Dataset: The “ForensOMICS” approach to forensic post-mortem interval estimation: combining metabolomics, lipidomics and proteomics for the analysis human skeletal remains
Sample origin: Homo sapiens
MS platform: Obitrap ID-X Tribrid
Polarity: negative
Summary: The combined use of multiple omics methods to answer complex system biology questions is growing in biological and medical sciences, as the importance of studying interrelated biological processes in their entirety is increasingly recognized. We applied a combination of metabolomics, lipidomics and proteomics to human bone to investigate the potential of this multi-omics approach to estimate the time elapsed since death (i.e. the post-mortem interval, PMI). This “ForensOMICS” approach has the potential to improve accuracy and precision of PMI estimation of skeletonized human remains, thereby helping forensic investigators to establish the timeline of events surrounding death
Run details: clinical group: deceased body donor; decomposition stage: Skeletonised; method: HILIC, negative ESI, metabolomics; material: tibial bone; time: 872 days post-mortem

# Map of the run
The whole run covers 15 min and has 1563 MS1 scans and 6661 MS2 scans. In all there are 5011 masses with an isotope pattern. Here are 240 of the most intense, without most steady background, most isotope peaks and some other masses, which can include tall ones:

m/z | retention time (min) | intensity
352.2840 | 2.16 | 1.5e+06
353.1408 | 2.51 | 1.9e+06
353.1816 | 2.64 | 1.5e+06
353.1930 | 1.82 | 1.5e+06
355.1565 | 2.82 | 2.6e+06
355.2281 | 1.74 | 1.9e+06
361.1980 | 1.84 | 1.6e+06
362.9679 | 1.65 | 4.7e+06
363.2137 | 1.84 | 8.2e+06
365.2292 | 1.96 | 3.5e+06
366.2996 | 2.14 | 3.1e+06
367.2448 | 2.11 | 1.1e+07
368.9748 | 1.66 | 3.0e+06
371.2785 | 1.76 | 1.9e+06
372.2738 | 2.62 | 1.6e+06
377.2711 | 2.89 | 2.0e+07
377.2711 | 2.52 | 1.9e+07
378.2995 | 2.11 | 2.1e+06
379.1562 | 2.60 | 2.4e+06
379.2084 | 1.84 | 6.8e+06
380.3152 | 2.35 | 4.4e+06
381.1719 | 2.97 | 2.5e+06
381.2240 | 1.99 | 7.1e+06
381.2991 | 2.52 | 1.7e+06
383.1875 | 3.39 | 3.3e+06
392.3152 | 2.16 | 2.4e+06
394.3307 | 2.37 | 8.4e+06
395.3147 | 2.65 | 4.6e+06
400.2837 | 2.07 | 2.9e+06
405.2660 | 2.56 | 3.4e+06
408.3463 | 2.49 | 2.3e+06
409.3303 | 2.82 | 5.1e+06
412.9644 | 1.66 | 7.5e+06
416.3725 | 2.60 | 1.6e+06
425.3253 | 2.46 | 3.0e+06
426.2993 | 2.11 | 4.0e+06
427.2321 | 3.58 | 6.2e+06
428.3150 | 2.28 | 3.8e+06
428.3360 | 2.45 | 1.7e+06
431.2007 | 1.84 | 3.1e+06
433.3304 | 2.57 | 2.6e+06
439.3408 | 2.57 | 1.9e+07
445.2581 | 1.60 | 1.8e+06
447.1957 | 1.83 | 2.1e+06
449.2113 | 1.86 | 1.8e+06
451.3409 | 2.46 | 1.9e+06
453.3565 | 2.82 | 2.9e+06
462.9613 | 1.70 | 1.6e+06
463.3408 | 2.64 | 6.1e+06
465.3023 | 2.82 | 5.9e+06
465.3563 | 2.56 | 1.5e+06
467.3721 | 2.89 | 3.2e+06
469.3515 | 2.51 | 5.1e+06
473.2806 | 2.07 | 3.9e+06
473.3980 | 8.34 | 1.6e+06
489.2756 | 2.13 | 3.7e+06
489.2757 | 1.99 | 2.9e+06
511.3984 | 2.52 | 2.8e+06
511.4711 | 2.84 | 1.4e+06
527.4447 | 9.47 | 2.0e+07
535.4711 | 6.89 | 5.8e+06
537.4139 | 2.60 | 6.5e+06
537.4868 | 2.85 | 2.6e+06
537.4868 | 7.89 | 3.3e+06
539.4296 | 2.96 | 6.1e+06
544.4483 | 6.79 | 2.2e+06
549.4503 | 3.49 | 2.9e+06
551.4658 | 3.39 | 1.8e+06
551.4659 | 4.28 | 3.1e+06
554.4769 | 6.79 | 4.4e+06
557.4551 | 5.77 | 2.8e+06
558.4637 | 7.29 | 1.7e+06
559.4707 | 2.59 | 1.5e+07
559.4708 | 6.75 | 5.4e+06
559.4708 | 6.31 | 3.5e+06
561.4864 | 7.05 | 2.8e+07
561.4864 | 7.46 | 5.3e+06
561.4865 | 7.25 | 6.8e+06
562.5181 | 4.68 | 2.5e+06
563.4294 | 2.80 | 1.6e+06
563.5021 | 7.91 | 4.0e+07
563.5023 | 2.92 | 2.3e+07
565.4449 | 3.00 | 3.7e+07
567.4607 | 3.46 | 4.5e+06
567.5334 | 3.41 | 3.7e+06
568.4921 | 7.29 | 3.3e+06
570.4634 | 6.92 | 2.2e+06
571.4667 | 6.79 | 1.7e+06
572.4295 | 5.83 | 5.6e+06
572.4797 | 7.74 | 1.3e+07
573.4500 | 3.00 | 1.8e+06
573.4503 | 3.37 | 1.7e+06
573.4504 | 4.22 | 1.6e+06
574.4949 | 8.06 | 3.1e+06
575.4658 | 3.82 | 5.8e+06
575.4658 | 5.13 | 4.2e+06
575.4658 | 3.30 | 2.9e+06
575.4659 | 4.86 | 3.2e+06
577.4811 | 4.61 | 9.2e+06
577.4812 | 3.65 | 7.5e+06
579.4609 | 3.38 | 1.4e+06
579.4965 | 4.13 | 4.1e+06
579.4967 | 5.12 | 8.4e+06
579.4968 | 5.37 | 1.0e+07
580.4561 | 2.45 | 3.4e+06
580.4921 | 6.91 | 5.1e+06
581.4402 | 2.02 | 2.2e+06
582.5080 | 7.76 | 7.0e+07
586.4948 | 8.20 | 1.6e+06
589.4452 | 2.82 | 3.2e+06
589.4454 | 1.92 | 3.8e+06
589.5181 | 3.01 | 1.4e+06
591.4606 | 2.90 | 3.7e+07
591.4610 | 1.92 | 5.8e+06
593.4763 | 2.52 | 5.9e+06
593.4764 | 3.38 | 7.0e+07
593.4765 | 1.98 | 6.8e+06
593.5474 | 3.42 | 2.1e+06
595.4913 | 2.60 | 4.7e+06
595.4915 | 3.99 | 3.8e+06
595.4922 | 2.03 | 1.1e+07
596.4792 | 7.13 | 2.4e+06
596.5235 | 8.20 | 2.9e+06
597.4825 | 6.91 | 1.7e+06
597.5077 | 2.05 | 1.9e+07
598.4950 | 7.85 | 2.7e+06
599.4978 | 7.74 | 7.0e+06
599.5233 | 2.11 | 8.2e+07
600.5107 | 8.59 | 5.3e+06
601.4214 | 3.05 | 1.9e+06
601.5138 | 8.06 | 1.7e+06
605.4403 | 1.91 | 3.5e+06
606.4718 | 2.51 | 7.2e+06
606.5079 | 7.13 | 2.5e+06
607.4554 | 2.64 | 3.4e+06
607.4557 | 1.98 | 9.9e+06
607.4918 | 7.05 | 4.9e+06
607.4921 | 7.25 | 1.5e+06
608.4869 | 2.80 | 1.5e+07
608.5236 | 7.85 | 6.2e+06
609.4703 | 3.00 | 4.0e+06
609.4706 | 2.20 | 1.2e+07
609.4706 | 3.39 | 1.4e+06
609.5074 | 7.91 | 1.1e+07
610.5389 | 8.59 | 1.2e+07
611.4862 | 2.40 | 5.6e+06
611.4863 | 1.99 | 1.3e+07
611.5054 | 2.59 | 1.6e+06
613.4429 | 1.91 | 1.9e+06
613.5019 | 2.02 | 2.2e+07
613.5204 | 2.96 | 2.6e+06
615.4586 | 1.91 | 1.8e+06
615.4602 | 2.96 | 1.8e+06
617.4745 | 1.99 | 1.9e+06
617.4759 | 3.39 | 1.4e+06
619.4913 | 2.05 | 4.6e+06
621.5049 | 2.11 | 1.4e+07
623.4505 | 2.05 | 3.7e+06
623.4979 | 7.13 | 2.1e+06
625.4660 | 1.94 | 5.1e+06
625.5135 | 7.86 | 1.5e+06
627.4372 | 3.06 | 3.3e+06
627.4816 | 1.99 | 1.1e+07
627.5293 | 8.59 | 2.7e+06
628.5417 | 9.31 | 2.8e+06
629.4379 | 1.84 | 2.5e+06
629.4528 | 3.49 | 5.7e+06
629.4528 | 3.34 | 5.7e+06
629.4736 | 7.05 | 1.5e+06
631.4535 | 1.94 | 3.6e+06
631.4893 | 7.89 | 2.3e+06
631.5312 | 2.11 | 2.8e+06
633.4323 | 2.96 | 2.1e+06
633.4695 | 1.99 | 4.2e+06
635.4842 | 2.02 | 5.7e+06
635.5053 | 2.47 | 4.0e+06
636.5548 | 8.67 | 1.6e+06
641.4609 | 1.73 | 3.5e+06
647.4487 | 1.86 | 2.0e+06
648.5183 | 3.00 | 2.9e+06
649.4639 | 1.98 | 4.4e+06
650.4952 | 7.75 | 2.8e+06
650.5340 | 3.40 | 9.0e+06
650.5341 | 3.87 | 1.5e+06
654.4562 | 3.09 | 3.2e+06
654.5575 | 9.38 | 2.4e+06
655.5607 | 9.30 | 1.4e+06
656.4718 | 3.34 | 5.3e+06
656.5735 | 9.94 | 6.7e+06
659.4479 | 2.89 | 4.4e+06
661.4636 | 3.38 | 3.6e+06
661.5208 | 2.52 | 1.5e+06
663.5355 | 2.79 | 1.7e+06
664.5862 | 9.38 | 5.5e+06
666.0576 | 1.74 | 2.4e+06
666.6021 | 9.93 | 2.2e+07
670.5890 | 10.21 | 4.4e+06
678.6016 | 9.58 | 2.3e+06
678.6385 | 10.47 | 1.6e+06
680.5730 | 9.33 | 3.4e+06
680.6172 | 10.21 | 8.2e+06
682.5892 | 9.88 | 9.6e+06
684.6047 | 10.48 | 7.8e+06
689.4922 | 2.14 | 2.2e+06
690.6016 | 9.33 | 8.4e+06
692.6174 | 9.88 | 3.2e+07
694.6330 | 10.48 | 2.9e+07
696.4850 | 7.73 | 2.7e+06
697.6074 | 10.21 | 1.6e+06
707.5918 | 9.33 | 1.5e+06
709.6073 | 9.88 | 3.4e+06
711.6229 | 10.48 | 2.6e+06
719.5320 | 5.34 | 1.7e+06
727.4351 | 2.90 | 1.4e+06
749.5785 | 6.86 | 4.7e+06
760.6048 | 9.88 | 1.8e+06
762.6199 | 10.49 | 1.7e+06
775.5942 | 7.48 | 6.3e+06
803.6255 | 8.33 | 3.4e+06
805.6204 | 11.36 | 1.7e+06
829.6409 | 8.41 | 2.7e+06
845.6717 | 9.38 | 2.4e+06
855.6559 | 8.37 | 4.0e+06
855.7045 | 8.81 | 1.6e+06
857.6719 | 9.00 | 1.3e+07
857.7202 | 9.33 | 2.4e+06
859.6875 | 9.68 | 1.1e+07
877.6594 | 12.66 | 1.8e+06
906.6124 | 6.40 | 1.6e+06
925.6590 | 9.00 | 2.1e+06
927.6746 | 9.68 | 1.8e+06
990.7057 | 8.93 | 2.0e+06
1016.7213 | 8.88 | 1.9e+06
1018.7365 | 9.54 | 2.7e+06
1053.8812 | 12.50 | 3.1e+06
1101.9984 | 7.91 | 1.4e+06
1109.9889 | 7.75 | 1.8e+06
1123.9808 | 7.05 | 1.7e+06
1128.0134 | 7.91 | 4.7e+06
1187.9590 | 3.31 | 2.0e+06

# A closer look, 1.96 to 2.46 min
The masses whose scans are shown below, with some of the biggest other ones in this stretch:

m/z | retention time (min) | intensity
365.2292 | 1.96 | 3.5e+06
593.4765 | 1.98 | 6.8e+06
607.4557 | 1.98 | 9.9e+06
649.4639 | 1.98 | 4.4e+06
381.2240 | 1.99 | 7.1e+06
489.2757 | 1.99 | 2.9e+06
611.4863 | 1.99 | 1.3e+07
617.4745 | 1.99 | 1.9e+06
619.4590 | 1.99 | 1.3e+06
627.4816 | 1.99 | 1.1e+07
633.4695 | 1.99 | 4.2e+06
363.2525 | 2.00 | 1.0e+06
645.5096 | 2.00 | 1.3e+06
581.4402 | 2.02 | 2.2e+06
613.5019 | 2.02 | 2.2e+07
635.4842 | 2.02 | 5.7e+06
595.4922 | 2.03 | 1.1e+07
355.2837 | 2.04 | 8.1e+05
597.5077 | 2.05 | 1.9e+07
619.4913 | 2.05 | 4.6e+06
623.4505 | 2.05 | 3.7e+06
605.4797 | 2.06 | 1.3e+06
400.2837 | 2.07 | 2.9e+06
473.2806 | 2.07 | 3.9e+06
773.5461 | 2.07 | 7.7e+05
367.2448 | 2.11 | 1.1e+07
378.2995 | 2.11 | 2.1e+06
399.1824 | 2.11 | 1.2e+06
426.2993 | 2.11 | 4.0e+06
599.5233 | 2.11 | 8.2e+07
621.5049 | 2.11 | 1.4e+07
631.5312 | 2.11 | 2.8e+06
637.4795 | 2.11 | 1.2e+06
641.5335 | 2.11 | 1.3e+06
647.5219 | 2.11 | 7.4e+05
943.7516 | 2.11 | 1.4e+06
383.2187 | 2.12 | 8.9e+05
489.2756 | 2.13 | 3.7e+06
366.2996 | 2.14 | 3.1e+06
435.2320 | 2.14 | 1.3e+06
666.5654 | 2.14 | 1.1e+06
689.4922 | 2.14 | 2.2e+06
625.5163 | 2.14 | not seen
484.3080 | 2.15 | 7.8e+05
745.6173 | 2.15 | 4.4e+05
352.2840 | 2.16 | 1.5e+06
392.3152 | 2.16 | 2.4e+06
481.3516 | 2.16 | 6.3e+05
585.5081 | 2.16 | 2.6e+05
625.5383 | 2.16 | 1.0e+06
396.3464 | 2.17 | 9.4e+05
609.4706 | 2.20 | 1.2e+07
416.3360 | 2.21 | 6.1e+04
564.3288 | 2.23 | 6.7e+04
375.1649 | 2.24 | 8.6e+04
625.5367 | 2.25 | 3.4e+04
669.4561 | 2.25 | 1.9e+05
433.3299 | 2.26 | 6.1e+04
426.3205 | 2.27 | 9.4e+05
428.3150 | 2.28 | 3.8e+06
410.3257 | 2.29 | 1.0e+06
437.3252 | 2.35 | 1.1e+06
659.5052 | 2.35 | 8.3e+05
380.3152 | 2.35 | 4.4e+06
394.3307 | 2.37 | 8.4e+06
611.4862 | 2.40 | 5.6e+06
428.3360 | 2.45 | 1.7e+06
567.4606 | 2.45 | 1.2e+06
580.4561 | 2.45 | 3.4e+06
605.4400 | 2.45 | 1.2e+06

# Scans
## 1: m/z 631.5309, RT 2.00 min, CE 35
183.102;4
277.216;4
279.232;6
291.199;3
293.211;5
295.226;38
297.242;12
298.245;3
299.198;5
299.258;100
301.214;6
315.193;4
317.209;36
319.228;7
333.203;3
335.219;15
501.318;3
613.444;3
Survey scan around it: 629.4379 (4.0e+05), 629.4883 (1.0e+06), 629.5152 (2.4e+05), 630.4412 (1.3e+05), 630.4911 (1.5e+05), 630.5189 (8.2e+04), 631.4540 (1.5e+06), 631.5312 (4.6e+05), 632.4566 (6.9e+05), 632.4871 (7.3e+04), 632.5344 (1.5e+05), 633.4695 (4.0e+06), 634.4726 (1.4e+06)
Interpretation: Candidate ion formulas, none certain: C40H71O5- 0.77. If C40H71O5-: assigned product ions: 335.219 C20H31O4-, 319.228 C20H31O3-, 317.209 C20H29O3-, 301.214 C20H29O2-, 299.258 C18H35O3-, 299.198 C20H27O2-, 297.242 C18H33O3-, 295.226 C18H31O3-, 293.211 C18H29O3-, 279.232 C18H31O2-, 277.216 C18H29O2-, 183.102 C10H15O3-. The spectrum may be mixed.

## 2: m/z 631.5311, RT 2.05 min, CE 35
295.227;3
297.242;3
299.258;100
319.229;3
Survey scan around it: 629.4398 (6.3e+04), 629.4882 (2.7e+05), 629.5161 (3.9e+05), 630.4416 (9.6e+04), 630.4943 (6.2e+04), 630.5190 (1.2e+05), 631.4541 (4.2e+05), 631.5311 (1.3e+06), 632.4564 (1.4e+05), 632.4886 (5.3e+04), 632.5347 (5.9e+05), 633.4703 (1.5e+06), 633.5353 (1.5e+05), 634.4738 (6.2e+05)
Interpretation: Candidate ion formulas, none certain: C40H71O5- 0.85.

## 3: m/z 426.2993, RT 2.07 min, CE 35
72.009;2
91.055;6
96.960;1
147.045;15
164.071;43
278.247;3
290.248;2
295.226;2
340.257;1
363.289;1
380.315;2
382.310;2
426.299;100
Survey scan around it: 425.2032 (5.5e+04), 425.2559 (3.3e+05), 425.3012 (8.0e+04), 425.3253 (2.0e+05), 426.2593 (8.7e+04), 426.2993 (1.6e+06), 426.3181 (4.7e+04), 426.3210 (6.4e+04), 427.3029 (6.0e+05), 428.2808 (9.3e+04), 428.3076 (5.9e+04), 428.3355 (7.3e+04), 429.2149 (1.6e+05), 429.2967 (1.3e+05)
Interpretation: A weak lead: FA 18:2 amide of phenylalanine, C27H41NO3, [M-H]-.
Assigned peaks:
  91.055 C7H7-
  147.045 C9H7O2-
  164.071 C9H10NO2-
  278.247 C18H32NO-
  290.248 C19H32NO-
  295.226 C18H31O3-
  382.310 C26H40NO-
  426.299 C27H40NO3- (precursor)

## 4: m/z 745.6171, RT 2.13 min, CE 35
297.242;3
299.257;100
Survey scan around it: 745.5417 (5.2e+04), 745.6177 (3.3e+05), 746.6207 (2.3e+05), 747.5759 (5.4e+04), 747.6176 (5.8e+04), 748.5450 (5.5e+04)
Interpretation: Candidate ion formulas, none certain: C50H81O4- 0.22.

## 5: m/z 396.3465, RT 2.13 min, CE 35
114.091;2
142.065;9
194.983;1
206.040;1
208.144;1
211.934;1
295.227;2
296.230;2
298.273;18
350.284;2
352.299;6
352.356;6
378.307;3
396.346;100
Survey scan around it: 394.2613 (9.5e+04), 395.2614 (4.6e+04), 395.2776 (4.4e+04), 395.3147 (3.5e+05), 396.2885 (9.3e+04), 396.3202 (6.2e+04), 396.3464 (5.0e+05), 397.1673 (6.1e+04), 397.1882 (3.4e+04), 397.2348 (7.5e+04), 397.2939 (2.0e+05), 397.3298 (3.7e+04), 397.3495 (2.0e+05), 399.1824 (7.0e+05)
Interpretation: Likely formula C24H47NO3 ([M-H]-, ion C24H46NO3-). Likely class: Fatty Acyls.
Ranked candidates for C24H47NO3 [M-H]-:
  CCCCCC(=O)NCCCCCCCCCCCCCCCCCC(=O)O (in silico) 10%
  something else 90%
Assigned peaks:
  114.091 C6H12NO-
  295.227 C18H31O3-
  298.273 C18H36NO2-
  352.356 C23H46NO-
  396.346 C24H46NO3- (precursor)

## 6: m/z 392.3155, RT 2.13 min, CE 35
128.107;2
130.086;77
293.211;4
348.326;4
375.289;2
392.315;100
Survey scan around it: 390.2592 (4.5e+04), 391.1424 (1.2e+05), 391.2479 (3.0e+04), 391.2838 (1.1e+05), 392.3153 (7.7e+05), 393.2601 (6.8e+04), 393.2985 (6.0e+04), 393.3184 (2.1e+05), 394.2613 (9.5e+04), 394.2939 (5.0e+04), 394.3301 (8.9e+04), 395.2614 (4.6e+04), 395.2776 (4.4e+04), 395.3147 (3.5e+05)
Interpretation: Likely the lipid FA 18:2 amide of leucine (C24H43NO3, [M-H]-).
Assigned peaks:
  130.086 C6H12NO2-
  293.211 C18H29O3-
  348.326 C23H42NO-
  392.315 C24H42NO3- (precursor)

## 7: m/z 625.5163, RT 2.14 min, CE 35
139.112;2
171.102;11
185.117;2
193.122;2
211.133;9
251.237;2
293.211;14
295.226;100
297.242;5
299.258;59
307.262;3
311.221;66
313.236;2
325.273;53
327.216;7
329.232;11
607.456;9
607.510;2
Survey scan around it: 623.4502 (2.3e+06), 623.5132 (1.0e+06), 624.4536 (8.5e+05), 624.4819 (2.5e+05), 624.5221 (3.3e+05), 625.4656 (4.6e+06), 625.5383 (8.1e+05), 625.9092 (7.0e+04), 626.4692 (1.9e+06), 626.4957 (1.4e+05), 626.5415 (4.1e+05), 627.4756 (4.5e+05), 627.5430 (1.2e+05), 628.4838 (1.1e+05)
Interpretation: Candidate ion formulas, none certain: C36H69N2O6- 0.09.

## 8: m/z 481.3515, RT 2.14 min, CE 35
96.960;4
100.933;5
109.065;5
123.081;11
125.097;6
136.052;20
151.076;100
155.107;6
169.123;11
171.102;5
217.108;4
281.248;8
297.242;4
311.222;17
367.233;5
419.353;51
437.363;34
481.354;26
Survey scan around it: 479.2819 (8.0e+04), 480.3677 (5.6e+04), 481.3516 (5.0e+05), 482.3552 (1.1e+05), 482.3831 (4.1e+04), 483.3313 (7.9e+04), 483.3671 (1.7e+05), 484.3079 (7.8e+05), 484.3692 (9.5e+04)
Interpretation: The ion is C28H49O6-.
Assigned peaks:
  109.065 C7H9O-
  123.081 C8H11O-
  125.097 C8H13O-
  151.076 C9H11O2-
  155.107 C9H15O2-
  169.123 C10H17O2-
  171.102 C9H15O3-
  281.248 C18H33O2-
  297.242 C18H33O3-
  311.222 C18H31O4-
  419.353 C27H47O3-
  437.363 C27H49O4-
  481.354 C28H49O6- (precursor)

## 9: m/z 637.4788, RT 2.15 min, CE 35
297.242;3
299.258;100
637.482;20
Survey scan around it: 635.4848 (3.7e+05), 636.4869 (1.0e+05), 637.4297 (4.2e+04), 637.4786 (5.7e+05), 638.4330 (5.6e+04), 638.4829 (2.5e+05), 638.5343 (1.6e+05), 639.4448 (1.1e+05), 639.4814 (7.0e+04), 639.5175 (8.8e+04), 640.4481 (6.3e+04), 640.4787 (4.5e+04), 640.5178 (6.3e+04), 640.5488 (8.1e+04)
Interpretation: Candidate ion formulas, none certain: C36H65N2O7- 0.42; C41H65O5- 0.13.

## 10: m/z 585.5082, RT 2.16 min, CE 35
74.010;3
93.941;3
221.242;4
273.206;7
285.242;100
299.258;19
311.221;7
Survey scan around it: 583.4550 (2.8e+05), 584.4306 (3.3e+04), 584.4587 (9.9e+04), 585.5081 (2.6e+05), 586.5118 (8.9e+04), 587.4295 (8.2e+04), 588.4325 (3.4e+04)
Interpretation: Candidate ion formulas, none certain: C35H69O6- 0.80. If C35H69O6-: assigned product ions: 311.221 C18H31O4-, 299.258 C18H35O3-, 285.242 C17H33O3-, 273.206 C15H29O4-.

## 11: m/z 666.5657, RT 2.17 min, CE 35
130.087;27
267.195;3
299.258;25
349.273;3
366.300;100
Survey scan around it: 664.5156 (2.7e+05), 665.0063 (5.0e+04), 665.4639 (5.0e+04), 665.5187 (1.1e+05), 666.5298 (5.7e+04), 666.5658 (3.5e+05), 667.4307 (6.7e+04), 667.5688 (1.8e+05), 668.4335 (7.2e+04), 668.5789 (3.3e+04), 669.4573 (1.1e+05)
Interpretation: Candidate ion formulas, none certain: C40H76NO6- 0.72. If C40H76NO6-: assigned product ions: 366.300 C22H40NO3-, 299.258 C18H35O3-, 130.087 C6H12NO2-.

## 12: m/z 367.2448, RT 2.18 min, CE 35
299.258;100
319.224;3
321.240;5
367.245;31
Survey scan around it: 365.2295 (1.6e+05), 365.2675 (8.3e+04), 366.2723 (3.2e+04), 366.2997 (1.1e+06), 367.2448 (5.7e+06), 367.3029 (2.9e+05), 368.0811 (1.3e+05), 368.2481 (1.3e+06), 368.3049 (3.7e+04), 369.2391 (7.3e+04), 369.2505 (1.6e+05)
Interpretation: Candidate ion formulas, none certain: C21H35O5- 0.46.

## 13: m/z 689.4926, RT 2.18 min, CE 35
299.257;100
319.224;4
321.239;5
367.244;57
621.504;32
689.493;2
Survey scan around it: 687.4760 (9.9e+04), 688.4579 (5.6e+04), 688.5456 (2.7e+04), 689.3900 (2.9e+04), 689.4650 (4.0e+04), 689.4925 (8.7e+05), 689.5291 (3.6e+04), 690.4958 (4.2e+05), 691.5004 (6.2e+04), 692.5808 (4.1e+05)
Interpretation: Candidate ion formulas, none certain: C41H69O8- 0.26.

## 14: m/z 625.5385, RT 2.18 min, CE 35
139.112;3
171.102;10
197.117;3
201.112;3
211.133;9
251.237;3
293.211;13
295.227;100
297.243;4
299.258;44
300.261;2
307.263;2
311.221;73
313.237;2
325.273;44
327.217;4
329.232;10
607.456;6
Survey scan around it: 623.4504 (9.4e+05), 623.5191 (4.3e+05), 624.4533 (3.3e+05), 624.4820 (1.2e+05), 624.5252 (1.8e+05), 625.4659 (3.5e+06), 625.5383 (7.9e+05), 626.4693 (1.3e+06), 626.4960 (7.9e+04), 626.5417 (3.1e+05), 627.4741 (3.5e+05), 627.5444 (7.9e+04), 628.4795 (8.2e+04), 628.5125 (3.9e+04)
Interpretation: Candidate ion formulas, none certain: C38H73O6- 0.69. If C38H73O6-: assigned ions: 329.232 C18H33O5-, 327.217 C18H31O5-, 325.273 C20H37O3-, 311.221 C18H31O4-, 299.258 C18H35O3-, 295.227 C18H31O3-, 293.211 C18H29O3-, 211.133 C12H19O3-, 171.102 C9H15O3-. The spectrum may be mixed.

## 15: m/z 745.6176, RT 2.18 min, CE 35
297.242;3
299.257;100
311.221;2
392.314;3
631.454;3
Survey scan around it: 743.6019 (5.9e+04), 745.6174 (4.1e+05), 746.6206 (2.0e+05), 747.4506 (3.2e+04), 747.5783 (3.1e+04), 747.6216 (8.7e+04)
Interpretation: Candidate ion formulas, none certain: C42H86N2O6P- 0.26.

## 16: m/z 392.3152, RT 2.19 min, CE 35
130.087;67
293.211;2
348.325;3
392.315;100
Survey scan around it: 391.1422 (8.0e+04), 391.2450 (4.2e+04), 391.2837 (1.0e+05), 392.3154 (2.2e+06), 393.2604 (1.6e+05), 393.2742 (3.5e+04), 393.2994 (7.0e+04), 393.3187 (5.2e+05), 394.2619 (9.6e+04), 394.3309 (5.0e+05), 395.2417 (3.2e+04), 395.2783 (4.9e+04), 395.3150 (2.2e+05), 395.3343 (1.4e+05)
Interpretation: Likely the lipid FA 18:2 amide of leucine (C24H43NO3, [M-H]-).
Assigned peaks:
  130.087 C6H12NO2-
  348.325 C23H42NO-
  392.315 C24H42NO3- (precursor)

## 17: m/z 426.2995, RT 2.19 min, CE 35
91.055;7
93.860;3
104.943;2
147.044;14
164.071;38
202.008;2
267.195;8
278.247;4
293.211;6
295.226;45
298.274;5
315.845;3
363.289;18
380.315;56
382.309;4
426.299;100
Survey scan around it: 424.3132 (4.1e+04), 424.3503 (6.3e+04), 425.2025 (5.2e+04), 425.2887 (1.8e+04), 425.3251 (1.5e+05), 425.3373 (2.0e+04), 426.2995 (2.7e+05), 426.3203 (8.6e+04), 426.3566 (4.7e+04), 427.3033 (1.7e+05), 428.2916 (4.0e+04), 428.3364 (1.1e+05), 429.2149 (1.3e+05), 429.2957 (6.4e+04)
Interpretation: The ion is C27H40NO3-. Likely class: Carboxylic acids and derivatives.
Assigned peaks:
  91.055 C7H7-
  147.044 C9H7O2-
  164.071 C9H10NO2-
  267.195 C16H27O3-
  278.247 C18H32NO-
  293.211 C18H29O3-
  295.226 C18H31O3-
  382.309 C26H40NO-
  426.299 C27H40NO3- (precursor)

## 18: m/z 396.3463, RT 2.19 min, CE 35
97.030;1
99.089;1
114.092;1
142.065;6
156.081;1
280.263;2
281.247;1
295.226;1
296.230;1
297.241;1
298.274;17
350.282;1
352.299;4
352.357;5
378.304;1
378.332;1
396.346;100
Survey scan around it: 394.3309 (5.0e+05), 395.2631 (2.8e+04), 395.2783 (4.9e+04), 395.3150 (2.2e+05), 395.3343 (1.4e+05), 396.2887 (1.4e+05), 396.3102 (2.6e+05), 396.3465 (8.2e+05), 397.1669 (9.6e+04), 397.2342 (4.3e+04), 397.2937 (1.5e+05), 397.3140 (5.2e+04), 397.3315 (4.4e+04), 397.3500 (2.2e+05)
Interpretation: Likely formula C24H47NO3 ([M-H]-, ion C24H46NO3-). Likely class: Fatty Acyls.
Ranked candidates for C24H47NO3 [M-H]-:
  CCCCCC(=O)NCCCCCCCCCCCCCCCCCC(=O)O (in silico) 10%
  something else 90%
Assigned peaks:
  114.092 C6H12NO-
  280.263 C18H34NO-
  281.247 C18H33O2-
  295.226 C18H31O3-
  297.241 C18H33O3-
  298.274 C18H36NO2-
  352.357 C23H46NO-
  396.346 C24H46NO3- (precursor)

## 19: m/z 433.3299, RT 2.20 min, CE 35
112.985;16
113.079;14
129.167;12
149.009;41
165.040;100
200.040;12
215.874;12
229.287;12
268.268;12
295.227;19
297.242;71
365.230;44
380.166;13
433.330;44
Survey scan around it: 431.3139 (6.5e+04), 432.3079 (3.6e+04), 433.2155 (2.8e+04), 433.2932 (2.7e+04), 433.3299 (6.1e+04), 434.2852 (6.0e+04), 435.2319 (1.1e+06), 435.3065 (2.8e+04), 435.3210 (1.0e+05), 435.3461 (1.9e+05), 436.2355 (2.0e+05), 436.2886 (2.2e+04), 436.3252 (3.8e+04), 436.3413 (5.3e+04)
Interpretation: Ion formula probably C27H45O4-. This scan alone may not settle the call. Much of the strong signal is not assigned to this ion.

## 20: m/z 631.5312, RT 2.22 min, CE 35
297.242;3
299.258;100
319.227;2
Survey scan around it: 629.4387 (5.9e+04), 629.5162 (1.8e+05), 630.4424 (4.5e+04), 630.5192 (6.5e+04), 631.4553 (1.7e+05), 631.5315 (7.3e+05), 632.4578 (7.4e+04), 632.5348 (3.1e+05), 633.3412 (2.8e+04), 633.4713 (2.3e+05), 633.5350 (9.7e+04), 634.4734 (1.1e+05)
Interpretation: Candidate ion formulas, none certain: C40H71O5- 0.78.

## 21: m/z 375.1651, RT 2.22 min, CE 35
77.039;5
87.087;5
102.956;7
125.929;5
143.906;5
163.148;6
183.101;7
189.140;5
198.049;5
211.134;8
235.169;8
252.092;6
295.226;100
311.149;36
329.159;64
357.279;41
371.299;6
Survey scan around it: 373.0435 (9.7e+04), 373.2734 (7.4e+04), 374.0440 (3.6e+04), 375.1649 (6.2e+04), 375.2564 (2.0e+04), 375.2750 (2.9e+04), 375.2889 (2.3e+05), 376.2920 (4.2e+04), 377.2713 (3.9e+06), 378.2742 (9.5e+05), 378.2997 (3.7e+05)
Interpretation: Ion formula probably C17H27O9-. This scan alone may not settle the call. The spectrum may be mixed.

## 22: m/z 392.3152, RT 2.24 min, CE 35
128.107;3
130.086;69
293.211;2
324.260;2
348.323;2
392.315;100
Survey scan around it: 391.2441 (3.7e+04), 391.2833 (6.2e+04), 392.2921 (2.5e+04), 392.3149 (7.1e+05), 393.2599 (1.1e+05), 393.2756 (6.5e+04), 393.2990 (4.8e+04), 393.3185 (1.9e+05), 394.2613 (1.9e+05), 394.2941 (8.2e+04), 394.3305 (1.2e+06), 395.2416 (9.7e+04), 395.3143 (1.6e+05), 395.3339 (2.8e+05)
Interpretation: Likely the lipid FA 18:2 amide of leucine (C24H43NO3, [M-H]-).
Assigned peaks:
  128.107 C7H14NO-
  130.086 C6H12NO2-
  392.315 C24H42NO3- (precursor)

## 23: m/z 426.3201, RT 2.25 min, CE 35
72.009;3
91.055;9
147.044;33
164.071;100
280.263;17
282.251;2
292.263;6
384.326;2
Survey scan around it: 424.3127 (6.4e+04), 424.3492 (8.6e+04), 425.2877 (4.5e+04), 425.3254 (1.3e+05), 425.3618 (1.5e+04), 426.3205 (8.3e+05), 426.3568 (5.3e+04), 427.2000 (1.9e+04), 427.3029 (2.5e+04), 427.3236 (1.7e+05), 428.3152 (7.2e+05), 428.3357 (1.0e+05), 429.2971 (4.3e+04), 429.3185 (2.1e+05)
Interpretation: The ion is C24H44NO5-. Another ion of the same compound would help confirm this.
Assigned peaks:
  91.055 C7H7-
  147.044 C9H7O2-
  164.071 C9H10NO2-
  280.263 C18H34NO-
  292.263 C19H34NO-

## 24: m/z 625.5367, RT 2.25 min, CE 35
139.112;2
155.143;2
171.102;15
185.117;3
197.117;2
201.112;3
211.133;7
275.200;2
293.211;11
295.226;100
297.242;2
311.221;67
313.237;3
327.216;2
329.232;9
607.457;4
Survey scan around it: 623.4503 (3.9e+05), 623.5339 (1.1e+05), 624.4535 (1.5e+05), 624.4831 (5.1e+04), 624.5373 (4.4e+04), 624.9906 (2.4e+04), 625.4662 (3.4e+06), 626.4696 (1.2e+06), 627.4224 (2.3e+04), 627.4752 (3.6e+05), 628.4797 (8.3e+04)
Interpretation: Candidate ion formulas, none certain: C38H73O6- 0.35. The spectrum may be mixed.

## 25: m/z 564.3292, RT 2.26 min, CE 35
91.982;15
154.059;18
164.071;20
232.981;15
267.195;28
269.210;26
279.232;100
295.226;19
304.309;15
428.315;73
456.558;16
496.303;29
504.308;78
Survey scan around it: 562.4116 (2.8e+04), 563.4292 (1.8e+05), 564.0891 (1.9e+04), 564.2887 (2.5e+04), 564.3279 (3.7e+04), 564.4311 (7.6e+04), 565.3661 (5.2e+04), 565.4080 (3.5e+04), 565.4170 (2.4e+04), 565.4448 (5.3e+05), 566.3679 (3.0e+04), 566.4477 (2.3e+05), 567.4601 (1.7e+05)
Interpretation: A weak lead: LPC 18:2, C26H50NO7P, [M+HCOO]-. The spectrum may be mixed.
Assigned peaks:
  164.071 C9H10NO2-
  267.195 C16H27O3-
  269.210 C16H29O3-
  279.232 C18H31O2-
  295.226 C18H31O3-
  428.315 C20H47NO6P-
  496.303 C23H47NO8P-
  504.308 C25H47NO7P-

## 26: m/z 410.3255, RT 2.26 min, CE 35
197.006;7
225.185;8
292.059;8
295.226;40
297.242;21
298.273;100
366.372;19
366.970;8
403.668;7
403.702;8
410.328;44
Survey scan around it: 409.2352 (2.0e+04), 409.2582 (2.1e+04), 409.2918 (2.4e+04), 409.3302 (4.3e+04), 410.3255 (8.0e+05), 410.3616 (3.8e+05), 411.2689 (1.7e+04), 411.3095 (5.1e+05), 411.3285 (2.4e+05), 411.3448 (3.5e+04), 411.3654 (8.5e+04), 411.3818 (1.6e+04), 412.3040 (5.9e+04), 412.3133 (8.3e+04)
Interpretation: Ion formula probably C24H44NO4-. Another ion of the same compound would help confirm this.
Assigned peaks:
  225.185 C14H25O2-
  295.226 C18H31O3-
  297.242 C18H33O3-
  298.273 C18H36NO2-
  410.328 C24H44NO4- (precursor)

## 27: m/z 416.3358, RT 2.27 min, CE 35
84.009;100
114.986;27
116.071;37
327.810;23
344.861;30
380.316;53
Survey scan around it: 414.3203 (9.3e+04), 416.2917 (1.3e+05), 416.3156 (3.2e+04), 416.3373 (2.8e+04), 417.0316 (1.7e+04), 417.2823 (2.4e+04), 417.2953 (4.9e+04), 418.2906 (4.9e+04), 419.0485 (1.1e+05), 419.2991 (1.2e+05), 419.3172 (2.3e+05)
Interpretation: Losses from the precursor: 2 H2O to 380.316. Candidate ion formulas, none certain: C23H46NO5- 0.37. The spectrum may be mixed.

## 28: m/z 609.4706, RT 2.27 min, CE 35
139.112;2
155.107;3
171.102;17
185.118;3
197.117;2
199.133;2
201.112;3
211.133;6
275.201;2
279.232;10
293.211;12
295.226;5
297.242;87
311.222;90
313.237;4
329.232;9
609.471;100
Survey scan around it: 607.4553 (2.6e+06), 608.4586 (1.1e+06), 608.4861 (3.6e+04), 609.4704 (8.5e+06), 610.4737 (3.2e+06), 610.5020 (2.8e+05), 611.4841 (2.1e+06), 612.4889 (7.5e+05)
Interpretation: The ion is C36H65O7-.
Assigned peaks:
  171.102 C9H15O3-
  211.133 C12H19O3-
  279.232 C18H31O2-
  293.211 C18H29O3-
  295.226 C18H31O3-
  297.242 C18H33O3-
  311.222 C18H31O4-
  313.237 C18H33O4-
  329.232 C18H33O5-
  609.471 C36H65O7- (precursor)

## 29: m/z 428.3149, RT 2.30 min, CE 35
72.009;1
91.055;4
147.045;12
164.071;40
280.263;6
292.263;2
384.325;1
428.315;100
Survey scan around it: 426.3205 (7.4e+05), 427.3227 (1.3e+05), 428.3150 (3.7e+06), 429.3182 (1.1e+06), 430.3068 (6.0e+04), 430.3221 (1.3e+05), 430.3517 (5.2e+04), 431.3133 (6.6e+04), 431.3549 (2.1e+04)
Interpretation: The ion is C27H42NO3-. Likely class: Carboxylic acids and derivatives.
Assigned peaks:
  91.055 C7H7-
  147.045 C9H7O2-
  164.071 C9H10NO2-
  280.263 C18H34NO-
  292.263 C19H34NO-
  428.315 C27H42NO3- (precursor)

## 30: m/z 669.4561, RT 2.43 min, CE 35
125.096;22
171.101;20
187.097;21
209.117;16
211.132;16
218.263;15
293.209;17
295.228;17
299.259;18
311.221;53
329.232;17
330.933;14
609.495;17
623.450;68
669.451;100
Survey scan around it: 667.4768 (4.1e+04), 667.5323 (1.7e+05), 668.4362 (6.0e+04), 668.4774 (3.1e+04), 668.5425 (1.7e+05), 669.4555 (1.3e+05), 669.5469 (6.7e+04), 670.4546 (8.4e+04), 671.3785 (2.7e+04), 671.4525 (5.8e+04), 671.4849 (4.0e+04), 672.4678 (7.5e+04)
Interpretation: Ion formula probably C37H65O10-. This scan alone may not settle the call.
Assigned peaks:
  125.096 C8H13O-
  171.101 C9H15O3-
  187.097 C9H15O4-
  209.117 C12H17O3-
  211.132 C12H19O3-
  293.209 C18H29O3-
  295.228 C18H31O3-
  299.259 C18H35O3-
  311.221 C18H31O4-
  329.232 C18H33O5-
  623.450 C36H63O8-
  669.451 C37H65O10- (precursor)

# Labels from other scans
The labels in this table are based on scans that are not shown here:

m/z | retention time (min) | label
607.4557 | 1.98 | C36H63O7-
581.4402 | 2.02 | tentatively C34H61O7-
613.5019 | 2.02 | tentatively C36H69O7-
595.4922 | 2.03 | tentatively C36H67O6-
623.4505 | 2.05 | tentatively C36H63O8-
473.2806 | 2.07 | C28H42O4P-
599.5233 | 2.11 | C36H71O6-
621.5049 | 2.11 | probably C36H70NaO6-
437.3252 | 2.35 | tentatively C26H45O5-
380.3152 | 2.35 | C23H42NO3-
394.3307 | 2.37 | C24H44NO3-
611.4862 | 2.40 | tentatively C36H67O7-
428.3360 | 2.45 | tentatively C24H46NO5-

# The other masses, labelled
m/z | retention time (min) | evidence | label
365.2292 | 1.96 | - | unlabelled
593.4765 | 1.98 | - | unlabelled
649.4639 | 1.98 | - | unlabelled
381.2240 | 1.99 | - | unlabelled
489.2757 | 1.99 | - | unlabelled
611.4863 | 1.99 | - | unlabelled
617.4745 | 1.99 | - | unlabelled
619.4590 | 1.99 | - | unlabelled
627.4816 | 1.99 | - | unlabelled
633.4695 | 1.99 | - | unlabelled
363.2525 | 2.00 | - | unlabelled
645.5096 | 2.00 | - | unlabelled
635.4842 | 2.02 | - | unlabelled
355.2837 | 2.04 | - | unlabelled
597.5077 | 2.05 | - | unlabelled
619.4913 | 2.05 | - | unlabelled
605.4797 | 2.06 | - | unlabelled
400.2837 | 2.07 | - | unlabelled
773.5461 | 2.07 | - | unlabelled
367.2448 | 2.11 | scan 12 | unlabelled
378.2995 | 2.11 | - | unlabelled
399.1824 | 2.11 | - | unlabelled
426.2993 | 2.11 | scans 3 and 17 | tentatively FA 18:2 amide of phenylalanine, C27H41NO3 [M-H]-
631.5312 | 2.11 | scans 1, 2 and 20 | unlabelled
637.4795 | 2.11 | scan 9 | unlabelled
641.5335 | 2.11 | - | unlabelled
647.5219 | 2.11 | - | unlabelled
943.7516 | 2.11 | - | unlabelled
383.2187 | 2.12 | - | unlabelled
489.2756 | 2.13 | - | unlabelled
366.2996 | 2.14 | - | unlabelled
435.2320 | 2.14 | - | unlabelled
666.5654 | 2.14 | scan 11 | unlabelled
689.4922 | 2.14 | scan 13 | unlabelled
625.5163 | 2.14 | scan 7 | unlabelled
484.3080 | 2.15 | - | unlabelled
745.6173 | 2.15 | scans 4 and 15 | unlabelled
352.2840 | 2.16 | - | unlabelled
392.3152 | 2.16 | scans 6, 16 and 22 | likely FA 18:2 amide of leucine, C24H43NO3 [M-H]-
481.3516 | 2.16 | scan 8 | C28H49O6-
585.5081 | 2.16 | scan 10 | unlabelled
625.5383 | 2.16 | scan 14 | unlabelled
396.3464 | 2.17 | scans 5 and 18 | probably C24H47NO3 [M-H]-
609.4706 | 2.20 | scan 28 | C36H65O7-
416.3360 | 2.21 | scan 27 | unlabelled
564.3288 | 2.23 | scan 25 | tentatively LPC 18:2, C26H50NO7P [M+HCOO]- (the spectrum may be mixed)
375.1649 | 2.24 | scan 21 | tentatively C17H27O9- (the spectrum may be mixed)
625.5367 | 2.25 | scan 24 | unlabelled
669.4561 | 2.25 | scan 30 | tentatively C37H65O10-
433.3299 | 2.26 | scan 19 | tentatively C27H45O4- (the spectrum may be mixed)
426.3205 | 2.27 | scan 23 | probably C24H44NO5-
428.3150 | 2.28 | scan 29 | C27H42NO3-
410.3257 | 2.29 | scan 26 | tentatively C24H44NO4-
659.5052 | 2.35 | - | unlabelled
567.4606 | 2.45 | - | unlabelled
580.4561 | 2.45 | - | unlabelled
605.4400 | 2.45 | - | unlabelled